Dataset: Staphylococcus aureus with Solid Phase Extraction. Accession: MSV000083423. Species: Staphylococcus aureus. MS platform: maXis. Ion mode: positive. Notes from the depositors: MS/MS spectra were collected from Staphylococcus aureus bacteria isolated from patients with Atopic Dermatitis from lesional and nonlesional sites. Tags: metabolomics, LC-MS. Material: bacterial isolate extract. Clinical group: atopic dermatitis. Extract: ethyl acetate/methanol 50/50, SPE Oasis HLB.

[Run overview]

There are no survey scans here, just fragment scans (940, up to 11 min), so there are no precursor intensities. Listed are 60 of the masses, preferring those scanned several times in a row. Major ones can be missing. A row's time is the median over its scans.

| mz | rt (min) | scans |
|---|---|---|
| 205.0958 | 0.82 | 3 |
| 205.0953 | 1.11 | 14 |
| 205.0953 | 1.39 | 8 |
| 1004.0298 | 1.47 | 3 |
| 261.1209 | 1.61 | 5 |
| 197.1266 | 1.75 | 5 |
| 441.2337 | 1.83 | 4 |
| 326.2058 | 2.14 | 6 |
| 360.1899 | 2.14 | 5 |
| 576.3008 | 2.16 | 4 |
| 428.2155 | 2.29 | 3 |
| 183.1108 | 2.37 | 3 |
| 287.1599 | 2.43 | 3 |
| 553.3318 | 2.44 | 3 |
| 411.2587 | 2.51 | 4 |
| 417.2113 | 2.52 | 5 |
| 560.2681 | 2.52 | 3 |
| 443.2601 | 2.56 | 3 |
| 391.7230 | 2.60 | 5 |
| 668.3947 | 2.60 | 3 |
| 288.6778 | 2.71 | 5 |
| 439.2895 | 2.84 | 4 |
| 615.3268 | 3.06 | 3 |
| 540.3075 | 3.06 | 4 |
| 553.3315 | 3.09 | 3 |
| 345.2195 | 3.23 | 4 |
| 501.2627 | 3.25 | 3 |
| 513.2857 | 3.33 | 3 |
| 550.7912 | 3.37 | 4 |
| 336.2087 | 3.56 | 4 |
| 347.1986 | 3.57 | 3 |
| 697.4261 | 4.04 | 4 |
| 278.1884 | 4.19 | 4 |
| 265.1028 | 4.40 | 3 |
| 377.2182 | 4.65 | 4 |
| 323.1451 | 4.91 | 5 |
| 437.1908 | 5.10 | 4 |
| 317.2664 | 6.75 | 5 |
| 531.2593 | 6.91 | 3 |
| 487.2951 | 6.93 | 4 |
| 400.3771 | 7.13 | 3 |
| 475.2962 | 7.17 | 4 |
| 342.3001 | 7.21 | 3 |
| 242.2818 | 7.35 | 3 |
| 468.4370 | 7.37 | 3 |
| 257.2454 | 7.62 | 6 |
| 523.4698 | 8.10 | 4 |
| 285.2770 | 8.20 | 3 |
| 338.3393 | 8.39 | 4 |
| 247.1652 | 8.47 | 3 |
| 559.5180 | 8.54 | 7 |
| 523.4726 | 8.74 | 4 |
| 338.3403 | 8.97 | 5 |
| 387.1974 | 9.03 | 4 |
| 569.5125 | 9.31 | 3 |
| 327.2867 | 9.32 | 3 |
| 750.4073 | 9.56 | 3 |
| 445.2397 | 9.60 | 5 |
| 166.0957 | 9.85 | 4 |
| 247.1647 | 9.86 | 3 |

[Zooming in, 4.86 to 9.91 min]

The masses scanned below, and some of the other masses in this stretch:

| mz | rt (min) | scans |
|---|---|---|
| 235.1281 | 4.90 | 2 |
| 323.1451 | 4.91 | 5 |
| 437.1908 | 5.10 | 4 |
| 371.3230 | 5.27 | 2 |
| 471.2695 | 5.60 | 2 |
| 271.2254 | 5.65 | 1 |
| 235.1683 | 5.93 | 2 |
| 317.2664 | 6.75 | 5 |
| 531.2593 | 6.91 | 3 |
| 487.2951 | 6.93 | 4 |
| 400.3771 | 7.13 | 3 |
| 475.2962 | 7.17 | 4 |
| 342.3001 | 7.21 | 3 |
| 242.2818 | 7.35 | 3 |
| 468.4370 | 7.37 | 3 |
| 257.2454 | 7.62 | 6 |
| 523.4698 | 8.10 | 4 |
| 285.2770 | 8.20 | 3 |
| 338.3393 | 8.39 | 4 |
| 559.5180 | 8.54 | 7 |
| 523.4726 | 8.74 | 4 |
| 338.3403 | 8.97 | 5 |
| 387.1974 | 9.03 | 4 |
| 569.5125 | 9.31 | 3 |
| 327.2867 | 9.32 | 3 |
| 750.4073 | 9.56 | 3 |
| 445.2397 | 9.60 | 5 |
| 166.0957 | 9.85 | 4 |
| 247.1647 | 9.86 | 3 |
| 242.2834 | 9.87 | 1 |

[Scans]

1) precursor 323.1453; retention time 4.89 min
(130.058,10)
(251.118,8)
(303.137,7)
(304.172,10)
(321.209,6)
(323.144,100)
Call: Tentative composition C15H24NaO6+. A better scan would help confirm this.

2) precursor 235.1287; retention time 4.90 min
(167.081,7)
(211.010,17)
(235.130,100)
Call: Composition C12H20NaO3+; not identified further. Another ion of the same compound would help confirm this.

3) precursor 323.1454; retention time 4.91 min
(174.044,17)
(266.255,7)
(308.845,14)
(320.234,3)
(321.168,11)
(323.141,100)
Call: Tentative composition C15H24NaO6+. A better scan would help confirm this.

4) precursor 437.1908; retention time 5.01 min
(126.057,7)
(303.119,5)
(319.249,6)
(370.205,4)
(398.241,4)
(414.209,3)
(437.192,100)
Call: Tentative composition C24H30NaO6+. Another ion of the same compound would help confirm this.

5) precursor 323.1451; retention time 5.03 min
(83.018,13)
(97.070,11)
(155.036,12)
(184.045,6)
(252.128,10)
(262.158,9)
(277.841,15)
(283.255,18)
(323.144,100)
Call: Tentative composition C15H24NaO6+. A better scan would help confirm this.

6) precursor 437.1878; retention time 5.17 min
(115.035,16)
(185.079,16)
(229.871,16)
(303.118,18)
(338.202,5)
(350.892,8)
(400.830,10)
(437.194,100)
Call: Tentative composition C24H30NaO6+. Another ion of the same compound would help confirm this. (p = 0.77).
Peaks:
- 115.035 = C3H8NaO3+
- 437.194 = C24H30NaO6+ precursor

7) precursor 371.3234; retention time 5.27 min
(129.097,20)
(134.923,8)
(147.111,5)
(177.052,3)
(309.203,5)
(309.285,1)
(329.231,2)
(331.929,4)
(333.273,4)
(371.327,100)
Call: Tentative composition C21H43N2O3+. A better scan would help confirm this.

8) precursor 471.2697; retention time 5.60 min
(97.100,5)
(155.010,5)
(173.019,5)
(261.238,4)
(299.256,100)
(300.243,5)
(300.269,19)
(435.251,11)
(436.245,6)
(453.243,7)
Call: Probably LPG 15:0, C21H43O9P, as [M+H]+. A better scan would help confirm this. (p = 0.72).
Peaks:
- 97.100 = C7H13+
- 155.010 = C3H8O5P+
- 173.019 = C3H10O6P+
- 299.256 = C18H35O3+
- 435.251 = C21H40O7P+ (loss of 2 H2O)

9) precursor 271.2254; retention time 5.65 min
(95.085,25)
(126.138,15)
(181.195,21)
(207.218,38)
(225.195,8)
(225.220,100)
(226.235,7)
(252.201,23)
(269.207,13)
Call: Tentative composition C16H31O3+. (p = 0.52).
Possible structures for C16H30O3 [M+H]+ (probability):
- 2-keto palmitic acid, CCCCCCCCCCCCCCC(=O)C(=O)O (26%)
- not listed (74%)
Peaks:
- 95.085 = C7H11+
- 181.195 = C13H25+ (loss of C3H6O3)
- 225.220 = C15H29O+ (loss of CH2O2)

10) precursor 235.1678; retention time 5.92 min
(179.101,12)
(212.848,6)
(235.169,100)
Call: Tentative composition C15H23O2+. A better scan would help confirm this.

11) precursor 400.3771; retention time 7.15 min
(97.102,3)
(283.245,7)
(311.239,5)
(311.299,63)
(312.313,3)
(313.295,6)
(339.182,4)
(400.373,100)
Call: Tentative composition C24H50NO3+. A better scan would help confirm this.

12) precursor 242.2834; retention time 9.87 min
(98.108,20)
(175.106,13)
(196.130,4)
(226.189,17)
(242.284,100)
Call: Tentative composition C16H36N+.

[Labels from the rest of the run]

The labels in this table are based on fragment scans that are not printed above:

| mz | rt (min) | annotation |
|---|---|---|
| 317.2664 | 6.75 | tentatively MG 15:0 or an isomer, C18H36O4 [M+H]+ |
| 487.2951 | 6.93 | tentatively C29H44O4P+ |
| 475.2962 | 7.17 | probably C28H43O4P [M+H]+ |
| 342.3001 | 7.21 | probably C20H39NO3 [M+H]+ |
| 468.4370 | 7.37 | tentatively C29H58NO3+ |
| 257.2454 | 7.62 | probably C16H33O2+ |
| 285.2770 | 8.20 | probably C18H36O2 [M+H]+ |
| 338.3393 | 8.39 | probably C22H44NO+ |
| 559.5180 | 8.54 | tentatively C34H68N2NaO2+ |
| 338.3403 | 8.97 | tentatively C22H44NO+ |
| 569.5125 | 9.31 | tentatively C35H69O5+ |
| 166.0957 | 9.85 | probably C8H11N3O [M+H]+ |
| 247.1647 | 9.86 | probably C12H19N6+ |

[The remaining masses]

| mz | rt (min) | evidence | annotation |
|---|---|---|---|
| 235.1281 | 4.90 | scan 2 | probably C12H20NaO3+ |
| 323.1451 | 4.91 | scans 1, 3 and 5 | tentatively C15H24NaO6+ |
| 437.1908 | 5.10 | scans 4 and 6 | tentatively C24H30NaO6+ |
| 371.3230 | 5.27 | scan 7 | tentatively C21H43N2O3+ |
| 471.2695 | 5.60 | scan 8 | likely LPG 15:0, C21H43O9P [M+H]+ |
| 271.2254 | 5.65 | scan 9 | tentatively C16H31O3+ |
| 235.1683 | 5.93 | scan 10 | tentatively C15H23O2+ |
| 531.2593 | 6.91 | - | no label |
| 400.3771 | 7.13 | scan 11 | tentatively C24H50NO3+ |
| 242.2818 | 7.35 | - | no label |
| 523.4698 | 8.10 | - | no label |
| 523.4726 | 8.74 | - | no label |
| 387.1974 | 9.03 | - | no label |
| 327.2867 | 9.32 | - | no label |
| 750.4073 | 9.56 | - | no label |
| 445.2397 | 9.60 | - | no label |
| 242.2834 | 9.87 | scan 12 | tentatively C16H36N+ |